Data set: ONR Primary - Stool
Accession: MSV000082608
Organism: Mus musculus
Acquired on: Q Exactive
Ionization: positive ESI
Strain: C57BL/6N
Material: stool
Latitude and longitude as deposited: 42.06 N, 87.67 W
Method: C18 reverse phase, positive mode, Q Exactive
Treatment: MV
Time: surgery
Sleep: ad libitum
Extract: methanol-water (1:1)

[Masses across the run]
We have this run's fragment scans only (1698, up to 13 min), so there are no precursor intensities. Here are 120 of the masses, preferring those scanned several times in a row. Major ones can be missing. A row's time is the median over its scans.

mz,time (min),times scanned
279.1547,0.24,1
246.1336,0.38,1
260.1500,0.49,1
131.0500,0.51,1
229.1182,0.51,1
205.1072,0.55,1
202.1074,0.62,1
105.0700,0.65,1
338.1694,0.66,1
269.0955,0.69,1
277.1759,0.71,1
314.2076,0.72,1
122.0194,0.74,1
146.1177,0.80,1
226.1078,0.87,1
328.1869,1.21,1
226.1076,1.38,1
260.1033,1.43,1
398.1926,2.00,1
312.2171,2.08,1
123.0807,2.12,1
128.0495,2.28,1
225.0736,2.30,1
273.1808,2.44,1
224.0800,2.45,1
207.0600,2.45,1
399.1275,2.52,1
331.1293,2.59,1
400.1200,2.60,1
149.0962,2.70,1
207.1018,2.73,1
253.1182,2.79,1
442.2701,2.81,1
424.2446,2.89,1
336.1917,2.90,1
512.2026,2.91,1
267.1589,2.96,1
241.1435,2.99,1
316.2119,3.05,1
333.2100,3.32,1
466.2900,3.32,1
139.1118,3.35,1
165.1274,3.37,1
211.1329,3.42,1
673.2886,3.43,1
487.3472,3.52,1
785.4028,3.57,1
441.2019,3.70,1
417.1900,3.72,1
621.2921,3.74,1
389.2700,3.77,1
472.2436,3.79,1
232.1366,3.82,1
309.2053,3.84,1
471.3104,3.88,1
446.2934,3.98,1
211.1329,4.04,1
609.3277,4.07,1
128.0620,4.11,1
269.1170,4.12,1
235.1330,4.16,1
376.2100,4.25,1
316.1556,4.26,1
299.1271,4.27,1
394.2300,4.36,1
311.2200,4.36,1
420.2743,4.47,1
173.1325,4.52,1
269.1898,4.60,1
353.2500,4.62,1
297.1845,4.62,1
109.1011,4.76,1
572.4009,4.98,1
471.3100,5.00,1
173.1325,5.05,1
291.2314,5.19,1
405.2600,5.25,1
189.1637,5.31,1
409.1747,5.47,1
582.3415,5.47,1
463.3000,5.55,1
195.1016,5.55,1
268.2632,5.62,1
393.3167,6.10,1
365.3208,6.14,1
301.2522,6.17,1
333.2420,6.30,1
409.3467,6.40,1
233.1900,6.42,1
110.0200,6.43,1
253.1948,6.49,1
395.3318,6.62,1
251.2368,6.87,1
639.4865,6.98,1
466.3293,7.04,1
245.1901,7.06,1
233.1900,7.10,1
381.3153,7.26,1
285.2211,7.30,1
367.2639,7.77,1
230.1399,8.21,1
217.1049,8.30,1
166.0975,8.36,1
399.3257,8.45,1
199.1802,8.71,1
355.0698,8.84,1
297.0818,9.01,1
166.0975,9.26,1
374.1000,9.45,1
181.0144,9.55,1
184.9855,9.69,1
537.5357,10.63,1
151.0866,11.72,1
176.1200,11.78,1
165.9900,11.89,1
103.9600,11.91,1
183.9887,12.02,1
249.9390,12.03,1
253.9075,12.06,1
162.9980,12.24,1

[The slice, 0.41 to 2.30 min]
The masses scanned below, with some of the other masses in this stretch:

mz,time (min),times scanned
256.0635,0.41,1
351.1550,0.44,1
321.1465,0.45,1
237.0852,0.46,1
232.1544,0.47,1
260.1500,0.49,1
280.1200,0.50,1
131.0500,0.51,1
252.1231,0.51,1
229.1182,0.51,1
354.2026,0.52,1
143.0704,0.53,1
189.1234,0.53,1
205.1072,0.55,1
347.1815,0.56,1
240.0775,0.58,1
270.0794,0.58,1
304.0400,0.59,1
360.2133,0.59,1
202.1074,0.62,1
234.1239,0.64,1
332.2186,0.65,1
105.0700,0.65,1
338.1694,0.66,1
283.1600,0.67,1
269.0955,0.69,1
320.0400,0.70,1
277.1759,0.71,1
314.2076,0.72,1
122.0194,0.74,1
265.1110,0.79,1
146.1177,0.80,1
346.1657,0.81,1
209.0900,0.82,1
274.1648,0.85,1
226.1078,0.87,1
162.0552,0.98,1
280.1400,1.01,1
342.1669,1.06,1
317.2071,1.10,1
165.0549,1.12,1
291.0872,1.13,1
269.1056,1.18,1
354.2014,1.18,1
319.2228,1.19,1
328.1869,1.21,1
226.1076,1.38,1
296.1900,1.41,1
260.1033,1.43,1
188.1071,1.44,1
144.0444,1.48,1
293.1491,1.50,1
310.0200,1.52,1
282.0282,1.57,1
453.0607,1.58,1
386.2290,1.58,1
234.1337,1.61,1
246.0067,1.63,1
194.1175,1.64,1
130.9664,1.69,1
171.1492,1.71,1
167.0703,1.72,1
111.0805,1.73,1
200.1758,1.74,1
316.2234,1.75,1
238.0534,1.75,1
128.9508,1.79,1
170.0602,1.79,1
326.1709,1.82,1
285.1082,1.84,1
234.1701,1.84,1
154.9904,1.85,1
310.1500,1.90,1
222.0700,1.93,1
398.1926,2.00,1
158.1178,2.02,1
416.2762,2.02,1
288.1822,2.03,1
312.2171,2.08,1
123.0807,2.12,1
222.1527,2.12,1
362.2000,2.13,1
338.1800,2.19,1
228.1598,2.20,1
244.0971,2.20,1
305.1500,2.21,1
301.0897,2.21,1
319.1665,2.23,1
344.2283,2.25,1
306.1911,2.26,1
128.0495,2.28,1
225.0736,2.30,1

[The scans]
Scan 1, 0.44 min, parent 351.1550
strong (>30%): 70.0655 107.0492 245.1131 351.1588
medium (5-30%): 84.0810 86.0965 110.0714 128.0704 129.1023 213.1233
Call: Ion formula probably C17H23N2O6+. Another ion of the same compound would help confirm this.

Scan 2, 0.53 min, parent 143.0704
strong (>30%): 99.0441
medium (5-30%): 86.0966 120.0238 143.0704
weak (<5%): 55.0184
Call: Low-mass fragments fit 99.0441 C5H7O2+. Formula: undetermined. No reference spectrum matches.

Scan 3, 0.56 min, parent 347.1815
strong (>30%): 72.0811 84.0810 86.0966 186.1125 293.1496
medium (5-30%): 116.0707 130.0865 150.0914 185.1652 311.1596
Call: Assigned product ions: 293.1496 C15H21N2O4+, 186.1125 C9H16NO3+, 185.1652 C10H21N2O+, 86.0966 C5H12N+, 84.0810 C5H10N+, 72.0811 C4H10N+. Ion C15H27N2O7+, likely [M+H]+ of C15H26N2O7; structure open. Likely class: Carboxylic acids and derivatives.

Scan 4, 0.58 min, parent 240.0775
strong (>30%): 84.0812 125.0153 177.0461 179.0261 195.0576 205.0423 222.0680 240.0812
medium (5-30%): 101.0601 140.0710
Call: Neutral losses: H2O to 222.0680. Low-mass fragments fit 140.0710 C7H10NO2+, 101.0601 C5H9O2+, 84.0812 C5H10N+. Candidate ion formulas, none certain: C12H15ClNO2+ 0.20. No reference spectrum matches.

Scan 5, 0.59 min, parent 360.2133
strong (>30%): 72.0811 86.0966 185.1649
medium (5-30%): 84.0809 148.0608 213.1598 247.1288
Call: Assigned product ions: 185.1649 C10H21N2O+, 86.0966 C5H12N+, 72.0811 C4H10N+. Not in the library, but it fragments like Leucylvaline (CC(C)CC(N)C(=O)NC(C(=O)O)C(C)C) offset by +129.0426 = +C5H7NO3. Ion C16H30N3O6+, neutral C16H29N3O6. Treat the relationship as a lead only.

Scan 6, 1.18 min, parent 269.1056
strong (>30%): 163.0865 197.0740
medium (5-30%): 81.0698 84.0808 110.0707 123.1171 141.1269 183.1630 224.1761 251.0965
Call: Candidate ion formulas, none certain: C11H17N4O2S+ 0.52. The first would be C11H16N4O2S as [M+H]+. If C11H17N4O2S+: fragments: 251.0965 C11H15N4OS+, 197.0740 C9H13N2OS+, 163.0865 C9H11N2O+, 123.1171 C9H15+, 84.0808 C5H10N+, 81.0698 C6H9+. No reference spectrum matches.

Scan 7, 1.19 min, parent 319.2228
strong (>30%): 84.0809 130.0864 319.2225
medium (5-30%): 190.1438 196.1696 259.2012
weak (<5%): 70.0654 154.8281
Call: Assigned product ions: 259.2012 C13H27N2O3+, 196.1696 C12H22NO+, 190.1438 C9H20NO3+, 130.0864 C6H12NO2+, 84.0809 C5H10N+, 70.0654 C4H8N+. Ion C15H31N2O5+, likely [M+H]+ of C15H30N2O5; structure open.

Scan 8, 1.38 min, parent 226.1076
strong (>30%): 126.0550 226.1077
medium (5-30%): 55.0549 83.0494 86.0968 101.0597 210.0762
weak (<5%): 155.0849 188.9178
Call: Assigned product ions: 126.0550 C6H8NO2+, 101.0597 C5H9O2+, 55.0549 C4H7+. Ion formula probably C11H16NO4+.
Candidates for C11H15NO4 [M+H]+, with the chance of each:
5-(3-hydroxy-2-methyl-4-oxo-1-pyridinyl)pentanoic acid, Cc1c(O)c(=O)ccn1CCCCC(=O)O 35%
not listed 65%

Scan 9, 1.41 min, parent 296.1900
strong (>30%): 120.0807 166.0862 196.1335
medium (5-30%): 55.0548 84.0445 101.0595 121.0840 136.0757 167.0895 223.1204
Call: Low-mass fragments fit 120.0807 C8H10N+, 84.0445 C4H6NO+, 55.0548 C4H7+. Formula: undetermined. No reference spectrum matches.

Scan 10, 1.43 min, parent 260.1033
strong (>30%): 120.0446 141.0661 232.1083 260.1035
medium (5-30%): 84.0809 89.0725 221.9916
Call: Neutral losses: CO to 232.1083. Fragments: 232.1083 C12H14N3O2+, 141.0661 C6H9N2O2+, 120.0446 C7H6NO+. Ion formula probably C13H14N3O3+.

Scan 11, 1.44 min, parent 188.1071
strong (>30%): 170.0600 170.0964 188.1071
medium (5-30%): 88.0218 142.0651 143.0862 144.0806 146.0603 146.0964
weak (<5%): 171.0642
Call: Neutral losses: H2O to 170.0964, C2H2O to 146.0964, C3H6 to 146.0603, C2H6O to 142.0651. Assigned product ions: 170.0964 C12H12N+, 146.0964 C10H12N+. Ion formula C12H14NO+; adduct and structure open.

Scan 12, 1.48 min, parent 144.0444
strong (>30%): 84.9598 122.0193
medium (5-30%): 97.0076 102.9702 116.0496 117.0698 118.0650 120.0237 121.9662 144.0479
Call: Neutral losses: CO to 116.0496. Ion formula probably C9H6NO+. A better scan would help confirm this. Much of the strong signal is not assigned to this ion.

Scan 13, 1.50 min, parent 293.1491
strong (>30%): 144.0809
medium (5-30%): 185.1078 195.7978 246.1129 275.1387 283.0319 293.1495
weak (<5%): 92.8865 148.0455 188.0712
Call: Ion C15H21N2O4+, likely [M+H]+ of C15H20N2O4; structure open.
Candidates for C15H20N2O4 [M+H]+, with the chance of each:
2-[2-(1H-indol-3-yl)ethylamino]oxane-3,4,5-triol, OC1COC(NCCc2c[nH]c3ccccc23)C(O)C1O 8%
OCC(O)C(O)C(O)C1NCCc2c1[nH]c1ccccc21 (in silico) 8%
not listed 84%

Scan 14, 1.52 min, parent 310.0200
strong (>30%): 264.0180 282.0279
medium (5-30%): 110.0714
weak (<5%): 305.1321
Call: Ion formula probably C13H12NO4S2+.

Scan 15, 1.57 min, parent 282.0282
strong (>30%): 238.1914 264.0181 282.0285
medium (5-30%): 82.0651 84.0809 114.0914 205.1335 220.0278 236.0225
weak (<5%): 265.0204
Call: Neutral losses: H2O to 264.0181. Low-mass fragments fit 114.0914 C6H12NO+, 84.0809 C5H10N+, 82.0651 C5H8N+. Formula: undetermined. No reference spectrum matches.

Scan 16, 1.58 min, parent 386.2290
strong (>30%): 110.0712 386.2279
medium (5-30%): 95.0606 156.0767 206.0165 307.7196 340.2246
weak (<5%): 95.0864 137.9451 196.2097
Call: Neutral losses: CH2O2 to 340.2246. Fragment formulas: 340.2246 C17H30N3O4+, 110.0712 C5H8N3+. Ion formula probably C18H32N3O6+. Likely class: Carboxylic acids and derivatives.

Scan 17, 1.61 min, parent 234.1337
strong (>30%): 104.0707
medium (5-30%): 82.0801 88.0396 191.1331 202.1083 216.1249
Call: Fragments: 202.1083 C9H16NO4+, 104.0707 C4H10NO2+, 88.0396 C3H6NO2+. Tentatively Methyl pantothenate, COC(=O)CCNC(=O)C(O)C(C)(C)CO (C10H19NO5, [M+H]+). Likely class: Carboxylic acids and derivatives.
Candidates for C10H19NO5 [M+H]+, with the chance of each:
Methyl pantothenate, COC(=O)CCNC(=O)C(O)C(C)(C)CO 67%
not listed 33%

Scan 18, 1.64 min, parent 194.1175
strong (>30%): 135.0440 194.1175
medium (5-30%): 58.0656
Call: Neutral losses: C3H9N to 135.0440. [M]+ of C11H16NO2; a weak lead is (4-carboxyphenyl)methyl-trimethylazanium, C[N+](C)(C)Cc1ccc(C(=O)O)cc1 or something close to it.
Candidates for C11H16NO2 [M]+, with the chance of each:
(4-carboxyphenyl)methyl-trimethylazanium, C[N+](C)(C)Cc1ccc(C(=O)O)cc1 50%
(3-carboxyphenyl)methyl-trimethylazanium, C[N+](C)(C)Cc1cccc(C(=O)O)c1 6%
not listed 44%

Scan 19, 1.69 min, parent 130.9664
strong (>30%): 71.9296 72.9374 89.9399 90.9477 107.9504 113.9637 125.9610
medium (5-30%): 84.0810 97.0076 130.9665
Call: Reads as inorganic or metal-containing ion.

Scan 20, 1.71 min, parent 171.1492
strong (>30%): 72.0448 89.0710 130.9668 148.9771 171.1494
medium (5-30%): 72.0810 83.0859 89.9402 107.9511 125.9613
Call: Assigned product ions: 89.0710 C3H9N2O+, 83.0859 C6H11+, 72.0448 C3H6NO+. Ion formula probably C9H19N2O+.

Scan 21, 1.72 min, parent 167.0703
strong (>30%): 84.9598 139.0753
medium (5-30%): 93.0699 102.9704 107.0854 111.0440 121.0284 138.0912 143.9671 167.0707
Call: Neutral losses: CO to 139.0753, C2H6O to 121.0284. Fragments: 139.0753 C8H11O2+, 121.0284 C7H5O2+, 111.0440 C6H7O2+, 93.0699 C7H9+. Ion C9H11O3+, likely [M+H]+ of C9H10O3; structure open. Much of the strong signal is not assigned to this ion.

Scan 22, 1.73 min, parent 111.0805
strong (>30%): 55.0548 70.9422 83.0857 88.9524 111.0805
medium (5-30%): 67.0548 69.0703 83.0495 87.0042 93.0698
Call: Neutral losses: CO to 83.0857. Assigned ions: 83.0857 C6H11+, 55.0548 C4H7+. Ion formula C7H11O+; adduct and structure open.

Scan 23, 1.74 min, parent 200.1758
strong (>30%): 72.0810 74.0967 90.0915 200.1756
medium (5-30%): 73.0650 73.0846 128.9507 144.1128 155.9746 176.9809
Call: Neutral losses: C4H8 to 144.1128. Assigned product ions: 144.1128 C6H14N3O+, 90.0915 C4H12NO+, 74.0967 C4H12N+, 73.0650 C4H9O+, 72.0810 C4H10N+. Ion formula probably C10H22N3O+.

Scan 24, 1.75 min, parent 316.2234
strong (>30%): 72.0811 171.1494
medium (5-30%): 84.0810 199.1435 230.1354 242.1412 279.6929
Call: Fragment formulas: 199.1435 C10H19N2O2+, 171.1494 C9H19N2O+, 72.0811 C4H10N+. Likely CC(C)C(N)C(=O)NC(C(=O)NC(C(=O)O)C(C)C)C(C)C or a close isomer (C15H29N3O4, [M+H]+). Likely class: Polypeptides.

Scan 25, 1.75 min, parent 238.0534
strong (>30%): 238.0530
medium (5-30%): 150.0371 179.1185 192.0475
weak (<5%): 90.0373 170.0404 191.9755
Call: Assigned ions: 192.0475 C10H10NOS+, 150.0371 C8H8NS+, 90.0373 C3H8NS+. Ion formula probably C11H12NO3S+.

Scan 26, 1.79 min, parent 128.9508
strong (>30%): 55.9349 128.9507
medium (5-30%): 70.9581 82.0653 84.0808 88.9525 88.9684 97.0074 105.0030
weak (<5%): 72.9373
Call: Reads as inorganic or metal-containing ion.

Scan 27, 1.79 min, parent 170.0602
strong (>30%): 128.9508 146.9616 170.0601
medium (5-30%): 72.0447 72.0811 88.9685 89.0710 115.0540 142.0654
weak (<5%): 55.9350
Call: Neutral losses: CO to 142.0654. Fragment formulas: 142.0654 C10H8N+, 115.0540 C9H7+. Ion formula C11H8NO+; adduct and structure open. Much of the strong signal is not assigned to this ion.

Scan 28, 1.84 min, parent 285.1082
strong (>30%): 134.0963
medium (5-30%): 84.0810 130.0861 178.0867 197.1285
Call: Candidate ion formulas, none certain: C12H17N2O6+ 0.89. The first would be C12H16N2O6 as [M+H]+. If C12H17N2O6+: assigned ions: 197.1285 C10H17N2O2+, 134.0963 C9H12N+. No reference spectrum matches.

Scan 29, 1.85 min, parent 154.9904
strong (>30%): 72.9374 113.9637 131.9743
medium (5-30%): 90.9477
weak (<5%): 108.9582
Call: Reads as inorganic or metal-containing ion.

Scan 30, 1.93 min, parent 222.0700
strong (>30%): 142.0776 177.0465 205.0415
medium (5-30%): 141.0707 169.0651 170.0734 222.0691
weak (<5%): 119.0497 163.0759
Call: Assigned ions: 205.0415 C12H10ClO+, 177.0465 C11H10Cl+, 141.0707 C11H9+, 119.0497 C8H7O+. Ion formula C12H13ClNO+; adduct and structure open.

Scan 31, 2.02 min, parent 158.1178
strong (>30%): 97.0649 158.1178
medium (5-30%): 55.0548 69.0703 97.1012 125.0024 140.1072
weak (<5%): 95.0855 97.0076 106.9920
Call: Assigned product ions: 97.0649 C6H9O+, 69.0703 C5H9+. Ion formula C8H16NO2+; adduct and structure open.

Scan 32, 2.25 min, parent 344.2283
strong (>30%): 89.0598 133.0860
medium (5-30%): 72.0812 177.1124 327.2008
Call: Fragment formulas: 327.2008 C14H31O8+, 133.0860 C6H13O3+, 89.0598 C4H9O2+. Best structure, with high confidence: heptaethylene glycol, OCCOCCOCCOCCOCCOCCOCCO (C14H30O8, [M+NH4]+). Likely class: Organooxygen compounds.
Candidates for C14H30O8 [M+NH4]+, with the chance of each:
heptaethylene glycol, OCCOCCOCCOCCOCCOCCOCCO 93%
not listed 7%

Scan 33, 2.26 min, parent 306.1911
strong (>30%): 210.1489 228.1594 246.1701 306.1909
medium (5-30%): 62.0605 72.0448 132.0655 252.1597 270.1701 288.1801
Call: Peaks explained: 270.1701 C14H24NO4+, 252.1597 C14H22NO3+, 246.1701 C12H24NO4+, 228.1594 C12H22NO3+, 210.1489 C12H20NO2+, 132.0655 C5H10NO3+. Ion C14H28NO6+, likely [M+H]+ of C14H27NO6; structure open.

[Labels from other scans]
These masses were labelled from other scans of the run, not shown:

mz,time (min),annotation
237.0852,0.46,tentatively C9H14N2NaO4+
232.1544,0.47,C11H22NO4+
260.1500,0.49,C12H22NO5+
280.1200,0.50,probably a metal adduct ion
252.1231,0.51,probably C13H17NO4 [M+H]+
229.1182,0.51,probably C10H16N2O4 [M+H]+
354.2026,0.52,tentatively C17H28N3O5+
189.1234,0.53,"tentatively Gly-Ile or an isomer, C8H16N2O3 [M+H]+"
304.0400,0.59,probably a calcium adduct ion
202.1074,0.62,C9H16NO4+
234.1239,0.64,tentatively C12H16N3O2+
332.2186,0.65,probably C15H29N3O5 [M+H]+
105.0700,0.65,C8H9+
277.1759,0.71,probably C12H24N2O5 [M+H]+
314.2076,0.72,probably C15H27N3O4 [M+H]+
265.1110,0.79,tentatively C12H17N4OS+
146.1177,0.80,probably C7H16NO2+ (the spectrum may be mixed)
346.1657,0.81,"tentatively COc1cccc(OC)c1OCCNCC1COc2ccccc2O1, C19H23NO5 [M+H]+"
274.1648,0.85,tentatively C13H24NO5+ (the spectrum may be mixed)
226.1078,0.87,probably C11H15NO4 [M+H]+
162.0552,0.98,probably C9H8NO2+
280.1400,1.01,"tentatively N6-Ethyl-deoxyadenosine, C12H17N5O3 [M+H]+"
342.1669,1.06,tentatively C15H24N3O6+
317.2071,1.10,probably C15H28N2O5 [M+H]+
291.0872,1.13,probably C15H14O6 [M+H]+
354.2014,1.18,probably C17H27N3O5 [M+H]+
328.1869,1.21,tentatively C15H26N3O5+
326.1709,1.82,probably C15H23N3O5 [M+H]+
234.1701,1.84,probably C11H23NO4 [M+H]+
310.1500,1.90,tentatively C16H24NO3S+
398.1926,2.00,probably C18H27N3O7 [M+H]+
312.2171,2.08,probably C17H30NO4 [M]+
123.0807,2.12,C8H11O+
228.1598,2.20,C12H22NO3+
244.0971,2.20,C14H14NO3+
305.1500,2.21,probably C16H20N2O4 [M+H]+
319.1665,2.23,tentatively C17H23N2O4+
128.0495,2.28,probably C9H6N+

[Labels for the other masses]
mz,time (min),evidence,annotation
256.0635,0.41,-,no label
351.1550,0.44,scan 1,tentatively C17H23N2O6+
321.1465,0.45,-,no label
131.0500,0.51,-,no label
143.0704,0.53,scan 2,no label
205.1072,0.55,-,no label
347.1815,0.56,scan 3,probably C15H26N2O7 [M+H]+
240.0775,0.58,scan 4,no label
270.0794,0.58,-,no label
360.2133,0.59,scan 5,C16H30N3O6+
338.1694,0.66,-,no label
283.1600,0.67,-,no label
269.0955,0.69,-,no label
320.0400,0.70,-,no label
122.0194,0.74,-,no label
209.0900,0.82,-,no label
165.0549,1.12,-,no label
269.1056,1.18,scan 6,no label
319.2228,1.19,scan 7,probably C15H30N2O5 [M+H]+
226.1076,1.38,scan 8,tentatively C11H16NO4+
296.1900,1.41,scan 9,no label
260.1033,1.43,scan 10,tentatively C13H14N3O3+
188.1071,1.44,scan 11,C12H14NO+
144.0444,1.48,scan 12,tentatively C9H6NO+ (the spectrum may be mixed)
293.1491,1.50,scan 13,probably C15H20N2O4 [M+H]+
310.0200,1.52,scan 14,tentatively C13H12NO4S2+
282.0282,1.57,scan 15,no label
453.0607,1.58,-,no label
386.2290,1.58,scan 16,tentatively C18H32N3O6+
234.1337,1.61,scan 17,"tentatively Methyl pantothenate, C10H19NO5 [M+H]+"
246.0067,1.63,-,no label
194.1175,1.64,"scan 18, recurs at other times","tentatively (4-carboxyphenyl)methyl-trimethylazanium or an isomer, C11H16NO2 [M]+, usually a lab contaminant (perhaps background, or a peak's tail)"
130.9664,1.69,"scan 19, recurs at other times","probably an inorganic or metal-containing ion (perhaps background, or a peak's tail)"
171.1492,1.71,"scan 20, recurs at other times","tentatively C9H19N2O+ (perhaps background, or a peak's tail)"
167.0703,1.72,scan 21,probably C9H10O3 [M+H]+ (the spectrum may be mixed)
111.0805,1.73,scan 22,C7H11O+
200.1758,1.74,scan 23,tentatively C10H22N3O+
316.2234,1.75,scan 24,"likely CC(C)C(N)C(=O)NC(C(=O)NC(C(=O)O)C(C)C)C(C)C or an isomer, C15H29N3O4 [M+H]+"
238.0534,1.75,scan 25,tentatively C11H12NO3S+
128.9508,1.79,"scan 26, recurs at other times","probably an inorganic or metal-containing ion (perhaps background, or a peak's tail)"
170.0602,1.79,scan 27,probably C11H8NO+ (the spectrum may be mixed)
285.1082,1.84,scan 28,no label
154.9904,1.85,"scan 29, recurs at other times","probably an inorganic or metal-containing ion (perhaps background, or a peak's tail)"
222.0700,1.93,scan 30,C12H13ClNO+
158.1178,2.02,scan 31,C8H16NO2+
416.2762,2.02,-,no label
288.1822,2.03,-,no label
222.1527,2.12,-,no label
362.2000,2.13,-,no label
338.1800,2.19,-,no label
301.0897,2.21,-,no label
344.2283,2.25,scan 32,"heptaethylene glycol, C14H30O8 [M+NH4]+, usually a lab contaminant"
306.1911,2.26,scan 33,probably C14H27NO6 [M+H]+
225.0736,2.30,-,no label